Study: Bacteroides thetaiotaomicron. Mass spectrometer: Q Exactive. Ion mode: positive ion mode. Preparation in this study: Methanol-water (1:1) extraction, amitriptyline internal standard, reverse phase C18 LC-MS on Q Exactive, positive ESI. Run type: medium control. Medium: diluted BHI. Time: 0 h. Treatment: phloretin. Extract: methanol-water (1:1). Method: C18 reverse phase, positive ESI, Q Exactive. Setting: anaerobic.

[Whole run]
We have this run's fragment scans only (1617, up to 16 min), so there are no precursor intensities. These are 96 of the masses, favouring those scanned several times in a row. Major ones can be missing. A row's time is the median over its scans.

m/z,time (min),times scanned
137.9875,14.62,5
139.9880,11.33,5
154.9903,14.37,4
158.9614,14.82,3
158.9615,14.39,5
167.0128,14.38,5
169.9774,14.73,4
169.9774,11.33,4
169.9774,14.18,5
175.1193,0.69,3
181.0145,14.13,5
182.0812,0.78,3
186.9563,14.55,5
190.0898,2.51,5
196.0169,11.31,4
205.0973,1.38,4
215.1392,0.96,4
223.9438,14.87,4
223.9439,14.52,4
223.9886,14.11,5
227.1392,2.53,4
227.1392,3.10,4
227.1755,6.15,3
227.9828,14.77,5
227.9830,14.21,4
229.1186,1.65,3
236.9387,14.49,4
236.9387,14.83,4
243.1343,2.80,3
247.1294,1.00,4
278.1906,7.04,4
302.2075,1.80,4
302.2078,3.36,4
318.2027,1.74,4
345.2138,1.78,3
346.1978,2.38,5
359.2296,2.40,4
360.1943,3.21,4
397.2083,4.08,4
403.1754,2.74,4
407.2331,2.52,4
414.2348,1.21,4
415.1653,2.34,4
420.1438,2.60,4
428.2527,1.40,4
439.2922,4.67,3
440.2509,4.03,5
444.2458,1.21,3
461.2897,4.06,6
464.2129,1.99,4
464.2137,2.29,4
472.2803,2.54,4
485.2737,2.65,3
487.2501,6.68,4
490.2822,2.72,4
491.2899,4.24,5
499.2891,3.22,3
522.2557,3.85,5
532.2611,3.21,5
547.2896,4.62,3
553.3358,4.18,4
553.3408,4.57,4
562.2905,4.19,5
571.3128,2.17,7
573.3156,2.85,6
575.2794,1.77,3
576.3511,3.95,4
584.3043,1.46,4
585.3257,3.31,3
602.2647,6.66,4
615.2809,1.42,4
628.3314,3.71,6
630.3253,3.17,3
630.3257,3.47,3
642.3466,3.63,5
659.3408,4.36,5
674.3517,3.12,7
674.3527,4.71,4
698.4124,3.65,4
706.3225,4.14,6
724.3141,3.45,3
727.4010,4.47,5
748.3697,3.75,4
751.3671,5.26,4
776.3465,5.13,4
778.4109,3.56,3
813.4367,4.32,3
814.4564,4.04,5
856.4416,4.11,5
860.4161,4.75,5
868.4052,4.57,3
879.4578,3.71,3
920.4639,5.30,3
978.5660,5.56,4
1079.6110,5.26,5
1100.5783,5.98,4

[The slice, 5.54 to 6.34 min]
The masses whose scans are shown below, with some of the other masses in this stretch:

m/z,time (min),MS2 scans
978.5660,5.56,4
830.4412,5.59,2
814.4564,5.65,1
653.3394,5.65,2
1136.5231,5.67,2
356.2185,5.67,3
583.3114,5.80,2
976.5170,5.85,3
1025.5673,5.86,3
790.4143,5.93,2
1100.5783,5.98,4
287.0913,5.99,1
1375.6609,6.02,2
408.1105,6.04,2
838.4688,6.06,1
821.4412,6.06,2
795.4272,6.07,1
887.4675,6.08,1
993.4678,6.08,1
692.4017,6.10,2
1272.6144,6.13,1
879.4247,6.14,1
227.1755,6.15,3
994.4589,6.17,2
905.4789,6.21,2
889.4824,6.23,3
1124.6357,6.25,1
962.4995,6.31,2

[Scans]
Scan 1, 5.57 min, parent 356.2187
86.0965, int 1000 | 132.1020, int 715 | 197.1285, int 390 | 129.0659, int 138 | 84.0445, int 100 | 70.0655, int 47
The ion is C17H30N3O5+.
Peak assignments: 197.1285 C10H17N2O2+; 132.1020 C6H14NO2+; 129.0659 C5H9N2O2+; 86.0965 C5H12N+; 84.0445 C4H6NO+; 70.0655 C4H8N+

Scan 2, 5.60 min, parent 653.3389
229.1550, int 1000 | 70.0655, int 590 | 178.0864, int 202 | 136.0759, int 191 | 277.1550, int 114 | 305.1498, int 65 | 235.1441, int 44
Ion C31H49N4O11+, likely [M+H]+ of C31H48N4O11; structure open. Likely class: Carboxylic acids and derivatives.
Possible structures for C31H48N4O11 [M+H]+ (probability): CC(C)CC(NC(=O)C1CCCN1C(=O)C(NC(=O)C(Cc1ccc(O)cc1)NCC(=O)C(O)C(O)C(O)CO)C(C)C)C(=O)O (in silico) (0.13); CCC(C)C(NC(=O)C1CCCN1C(=O)C(NC(=O)C(Cc1ccc(O)cc1)NCC(=O)C(O)C(O)C(O)CO)C(C)C)C(=O)O (in silico) (0.07); something else (0.80)
Peak assignments: 305.1498 C16H21N2O4+; 277.1550 C15H21N2O3+; 235.1441 C13H19N2O2+; 229.1550 C11H21N2O3+; 178.0864 C10H12NO2+; 136.0759 C8H10NO+; 70.0655 C4H8N+

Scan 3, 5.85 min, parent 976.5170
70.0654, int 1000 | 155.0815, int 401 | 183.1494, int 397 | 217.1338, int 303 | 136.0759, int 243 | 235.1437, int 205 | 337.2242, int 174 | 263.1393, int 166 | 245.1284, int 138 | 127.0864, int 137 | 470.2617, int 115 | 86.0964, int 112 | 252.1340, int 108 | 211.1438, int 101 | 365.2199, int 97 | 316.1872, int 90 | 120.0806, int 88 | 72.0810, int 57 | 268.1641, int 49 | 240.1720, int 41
Ion C49H70N9O12+, likely [M+H]+ of C49H69N9O12; structure open. Likely class: Carboxylic acids and derivatives.
Possible structures for C49H69N9O12 [M+H]+ (probability): CCC(C)C(NC(=O)C1CCCN1C(=O)CNC(=O)C1CCCN1C(=O)C(Cc1ccccc1)NC(=O)C1CCCN1C(=O)C(NC(=O)C(N)Cc1ccc(O)cc1)C(C)C)C(=O)NC(CO)C(=O)O (in silico) (0.11); something else (0.89)
Peak assignments: 337.2242 C17H29N4O3+; 263.1393 C14H19N2O3+; 252.1340 C12H18N3O3+; 245.1284 C14H17N2O2+; 235.1437 C13H19N2O2+; 217.1338 C13H17N2O+; 211.1438 C11H19N2O2+; 183.1494 C10H19N2O+; 155.0815 C7H11N2O2+; 136.0759 C8H10NO+; 127.0864 C6H11N2O+; 120.0806 C8H10N+; 86.0964 C5H12N+; 72.0810 C4H10N+; 70.0654 C4H8N+

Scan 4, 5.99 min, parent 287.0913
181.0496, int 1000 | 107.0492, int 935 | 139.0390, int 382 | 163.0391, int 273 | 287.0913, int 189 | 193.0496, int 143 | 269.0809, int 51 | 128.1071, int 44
The ion is C16H15O5+.
Peak assignments: 287.0913 precursor; 269.0809 C16H13O4+; 193.0496 C10H9O4+; 181.0496 C9H9O4+; 163.0391 C9H7O3+; 139.0390 C7H7O3+; 107.0492 C7H7O+

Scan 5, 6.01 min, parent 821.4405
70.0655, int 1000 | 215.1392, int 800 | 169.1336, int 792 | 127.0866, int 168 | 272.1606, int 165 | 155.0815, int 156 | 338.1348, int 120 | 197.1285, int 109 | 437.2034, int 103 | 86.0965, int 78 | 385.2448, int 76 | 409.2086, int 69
Ion C38H61N8O12+, likely [M+H]+ of C38H60N8O12; structure open. Likely class: Polypeptides.
Possible structures for C38H60N8O12 [M+H]+ (probability): CC(C)CC(NC(=O)C(NC(=O)C1CCCN1C(=O)C(CCC(=O)O)NC(=O)C1CCC(=O)N1)C(C)C)C(=O)NCC(=O)N1CCCC1C(=O)NC(C(=O)O)C(C)C (in silico) (0.19); something else (0.81)
Peak assignments: 272.1606 C12H22N3O4+; 215.1392 C10H19N2O3+; 197.1285 C10H17N2O2+; 169.1336 C9H17N2O+; 155.0815 C7H11N2O2+; 127.0866 C6H11N2O+; 86.0965 C5H12N+; 70.0655 C4H8N+

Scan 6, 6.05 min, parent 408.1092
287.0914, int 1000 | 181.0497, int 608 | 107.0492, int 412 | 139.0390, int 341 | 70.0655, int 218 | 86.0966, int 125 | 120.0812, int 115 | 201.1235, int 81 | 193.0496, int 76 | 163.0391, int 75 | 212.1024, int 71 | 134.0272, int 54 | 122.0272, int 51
Ion C19H22NO7S+, likely [M+H]+ of C19H21NO7S; structure open.
Possible structures for C19H21NO7S [M+H]+ (probability): NC(CSCc1c(O)cc(O)c(C(=O)CCc2ccc(O)cc2)c1O)C(=O)O (in silico) (0.16); something else (0.84)
Peak assignments: 287.0914 C16H15O5+; 193.0496 C10H9O4+; 181.0497 C9H9O4+; 163.0391 C9H7O3+; 139.0390 C7H7O3+; 134.0272 C4H8NO2S+; 122.0272 C3H8NO2S+; 120.0812 C8H10N+; 107.0492 C7H7O+; 86.0966 C5H12N+; 70.0655 C4H8N+

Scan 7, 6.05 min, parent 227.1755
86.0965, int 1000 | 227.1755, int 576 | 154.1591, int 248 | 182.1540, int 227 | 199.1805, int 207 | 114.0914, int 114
The ion is C12H23N2O2+. Likely class: Carboxylic acids and derivatives. May be an in-source fragment.
Peak assignments: 227.1755 precursor; 199.1805 C11H23N2O+; 182.1540 C11H20NO+; 154.1591 C10H20N+; 114.0914 C6H12NO+; 86.0965 C5H12N+

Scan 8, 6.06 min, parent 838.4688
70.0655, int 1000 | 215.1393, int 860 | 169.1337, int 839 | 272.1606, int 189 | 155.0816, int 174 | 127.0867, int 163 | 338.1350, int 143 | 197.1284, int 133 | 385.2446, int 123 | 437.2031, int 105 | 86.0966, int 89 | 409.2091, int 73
Comes out with scan 5, and together they fit one molecule, C38H60N8O12, as [M+H]+ there and [M+NH4]+ here. So this ion is probably C38H64N9O12+.
Possible structures for C38H60N8O12 [M+NH4]+ (probability): CC(C)CC(NC(=O)C(NC(=O)C1CCCN1C(=O)C(CCC(=O)O)NC(=O)C1CCC(=O)N1)C(C)C)C(=O)NCC(=O)N1CCCC1C(=O)NC(C(=O)O)C(C)C (in silico) (0.21); something else (0.79)
Peak assignments: 272.1606 C12H22N3O4+; 215.1393 C10H19N2O3+; 197.1284 C10H17N2O2+; 169.1337 C9H17N2O+; 155.0816 C7H11N2O2+; 127.0867 C6H11N2O+; 86.0966 C5H12N+; 70.0655 C4H8N+

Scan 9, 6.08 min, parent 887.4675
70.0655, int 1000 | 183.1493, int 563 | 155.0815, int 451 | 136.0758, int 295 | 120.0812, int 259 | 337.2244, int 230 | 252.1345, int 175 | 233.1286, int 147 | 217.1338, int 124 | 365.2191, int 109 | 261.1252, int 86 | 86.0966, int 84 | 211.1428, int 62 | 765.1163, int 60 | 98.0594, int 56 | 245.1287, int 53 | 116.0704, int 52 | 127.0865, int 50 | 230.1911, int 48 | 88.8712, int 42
Ion C46H63N8O10+, likely [M+H]+ of C46H62N8O10; structure open. Likely class: Carboxylic acids and derivatives.
Possible structures for C46H62N8O10 [M+H]+ (probability): CCC(C)C(NC(=O)C1CCCN1C(=O)CNC(=O)C1CCCN1C(=O)C(Cc1ccccc1)NC(=O)C1CCCN1C(=O)C(N)Cc1ccc(O)cc1)C(=O)N1CCCC1C(=O)O (0.49); CC(C)CC(NC(=O)C1CCCN1C(=O)CNC(=O)C1CCCN1C(=O)C(Cc1ccccc1)NC(=O)C1CCCN1C(=O)C(N)Cc1ccc(O)cc1)C(=O)N1CCCC1C(=O)O (in silico) (0.04); something else (0.47)
Peak assignments: 337.2244 C17H29N4O3+; 252.1345 C12H18N3O3+; 245.1287 C14H17N2O2+; 233.1286 C13H17N2O2+; 230.1911 C16H24N+; 217.1338 C13H17N2O+; 183.1493 C10H19N2O+; 155.0815 C7H11N2O2+; 136.0758 C8H10NO+; 127.0865 C6H11N2O+; 120.0812 C8H10N+; 116.0704 C5H10NO2+; 98.0594 C5H8NO+; 86.0966 C5H12N+; 70.0655 C4H8N+

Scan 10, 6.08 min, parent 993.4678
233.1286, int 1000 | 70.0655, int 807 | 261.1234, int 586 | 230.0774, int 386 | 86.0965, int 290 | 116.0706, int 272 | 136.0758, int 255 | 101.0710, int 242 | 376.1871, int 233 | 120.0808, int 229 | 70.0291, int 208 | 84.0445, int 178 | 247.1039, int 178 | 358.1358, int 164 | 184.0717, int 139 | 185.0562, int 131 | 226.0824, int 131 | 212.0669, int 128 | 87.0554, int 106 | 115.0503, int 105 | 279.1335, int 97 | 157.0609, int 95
The ion is C47H65N10O14+. Likely class: Polypeptides.
Peak assignments: 279.1335 C14H19N2O4+; 261.1234 C14H17N2O3+; 247.1039 C8H15N4O5+; 233.1286 C13H17N2O2+; 230.0774 C8H12N3O5+; 226.0824 C9H12N3O4+; 212.0669 C8H10N3O4+; 184.0717 C7H10N3O3+; 157.0609 C6H9N2O3+; 136.0758 C8H10NO+; 120.0808 C8H10N+; 116.0706 C5H10NO2+; 115.0503 C4H7N2O2+; 101.0710 C4H9N2O+; 87.0554 C3H7N2O+; 86.0965 C5H12N+; 84.0445 C4H6NO+; 70.0655 C4H8N+; 70.0291 C3H4NO+

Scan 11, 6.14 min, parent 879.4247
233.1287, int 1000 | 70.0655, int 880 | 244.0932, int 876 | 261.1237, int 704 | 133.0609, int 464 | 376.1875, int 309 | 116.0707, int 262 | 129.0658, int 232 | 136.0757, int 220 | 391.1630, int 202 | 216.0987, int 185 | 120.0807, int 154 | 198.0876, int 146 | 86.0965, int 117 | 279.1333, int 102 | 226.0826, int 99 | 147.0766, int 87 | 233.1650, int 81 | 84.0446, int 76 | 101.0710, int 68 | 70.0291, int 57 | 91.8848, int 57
Ion C43H59N8O12+, likely [M+H]+ of C43H58N8O12; structure open.
Peak assignments: 279.1333 C14H19N2O4+; 261.1237 C14H17N2O3+; 233.1650 C14H21N2O+; 233.1287 C13H17N2O2+; 198.0876 C8H12N3O3+; 147.0766 C5H11N2O3+; 136.0757 C8H10NO+; 133.0609 C4H9N2O3+; 129.0658 C5H9N2O2+; 120.0807 C8H10N+; 116.0707 C5H10NO2+; 101.0710 C4H9N2O+; 86.0965 C5H12N+; 84.0446 C4H6NO+; 70.0655 C4H8N+; 70.0291 C3H4NO+

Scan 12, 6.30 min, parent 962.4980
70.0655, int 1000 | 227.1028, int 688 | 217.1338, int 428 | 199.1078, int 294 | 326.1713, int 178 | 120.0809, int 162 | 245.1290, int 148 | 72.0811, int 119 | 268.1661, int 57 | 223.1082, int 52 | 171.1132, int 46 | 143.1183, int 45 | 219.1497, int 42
The ion is C48H68N9O12+.
Peak assignments: 268.1661 C13H22N3O3+; 245.1290 C14H17N2O2+; 227.1028 C10H15N2O4+; 223.1082 C11H15N2O3+; 219.1497 C13H19N2O+; 217.1338 C13H17N2O+; 199.1078 C9H15N2O3+; 171.1132 C8H15N2O2+; 143.1183 C7H15N2O+; 120.0809 C8H10N+; 72.0811 C4H10N+; 70.0655 C4H8N+

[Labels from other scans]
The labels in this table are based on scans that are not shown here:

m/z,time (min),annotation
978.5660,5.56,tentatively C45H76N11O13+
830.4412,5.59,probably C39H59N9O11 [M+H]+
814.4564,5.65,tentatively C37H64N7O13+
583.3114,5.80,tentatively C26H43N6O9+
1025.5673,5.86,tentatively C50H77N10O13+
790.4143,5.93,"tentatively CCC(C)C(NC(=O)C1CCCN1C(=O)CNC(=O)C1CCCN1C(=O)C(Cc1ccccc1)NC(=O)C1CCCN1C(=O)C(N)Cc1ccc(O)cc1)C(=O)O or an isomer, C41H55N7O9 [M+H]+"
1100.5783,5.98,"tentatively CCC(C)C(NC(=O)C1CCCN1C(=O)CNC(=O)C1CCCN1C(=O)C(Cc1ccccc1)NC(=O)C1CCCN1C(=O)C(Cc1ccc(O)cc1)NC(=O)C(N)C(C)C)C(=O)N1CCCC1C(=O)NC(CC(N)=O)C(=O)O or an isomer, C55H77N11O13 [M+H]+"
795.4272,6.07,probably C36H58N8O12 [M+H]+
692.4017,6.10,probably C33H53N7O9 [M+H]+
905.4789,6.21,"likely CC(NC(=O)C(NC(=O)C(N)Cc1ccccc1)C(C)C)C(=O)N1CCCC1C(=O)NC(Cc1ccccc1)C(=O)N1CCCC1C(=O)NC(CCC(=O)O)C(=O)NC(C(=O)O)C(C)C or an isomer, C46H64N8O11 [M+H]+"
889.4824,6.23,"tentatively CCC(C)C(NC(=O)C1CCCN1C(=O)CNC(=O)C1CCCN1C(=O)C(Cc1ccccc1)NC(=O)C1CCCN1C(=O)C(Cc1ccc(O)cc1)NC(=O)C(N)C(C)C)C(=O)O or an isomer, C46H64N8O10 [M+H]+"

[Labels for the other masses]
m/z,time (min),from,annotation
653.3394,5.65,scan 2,probably C31H48N4O11 [M+H]+
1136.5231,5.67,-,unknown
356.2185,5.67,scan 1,C17H30N3O5+
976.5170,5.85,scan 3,probably C49H69N9O12 [M+H]+
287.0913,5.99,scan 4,C16H15O5+
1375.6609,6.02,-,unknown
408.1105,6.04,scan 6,probably C19H21NO7S [M+H]+
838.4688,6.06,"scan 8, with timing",probably [M+NH4]+ of the molecule that gives 821.4412 (C38H60N8O12)
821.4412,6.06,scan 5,probably C38H60N8O12 [M+H]+
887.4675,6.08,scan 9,probably C46H62N8O10 [M+H]+
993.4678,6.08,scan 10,C47H65N10O14+
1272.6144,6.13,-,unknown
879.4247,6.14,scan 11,probably C43H58N8O12 [M+H]+
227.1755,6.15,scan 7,C12H23N2O2+
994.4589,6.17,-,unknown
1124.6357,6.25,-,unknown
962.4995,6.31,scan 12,C48H68N9O12+

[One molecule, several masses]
- At 6.06 min, 2 masses probably come from one molecule, C38H60N8O12: 821.4412 [M+H]+ and 838.4688 [M+NH4]+.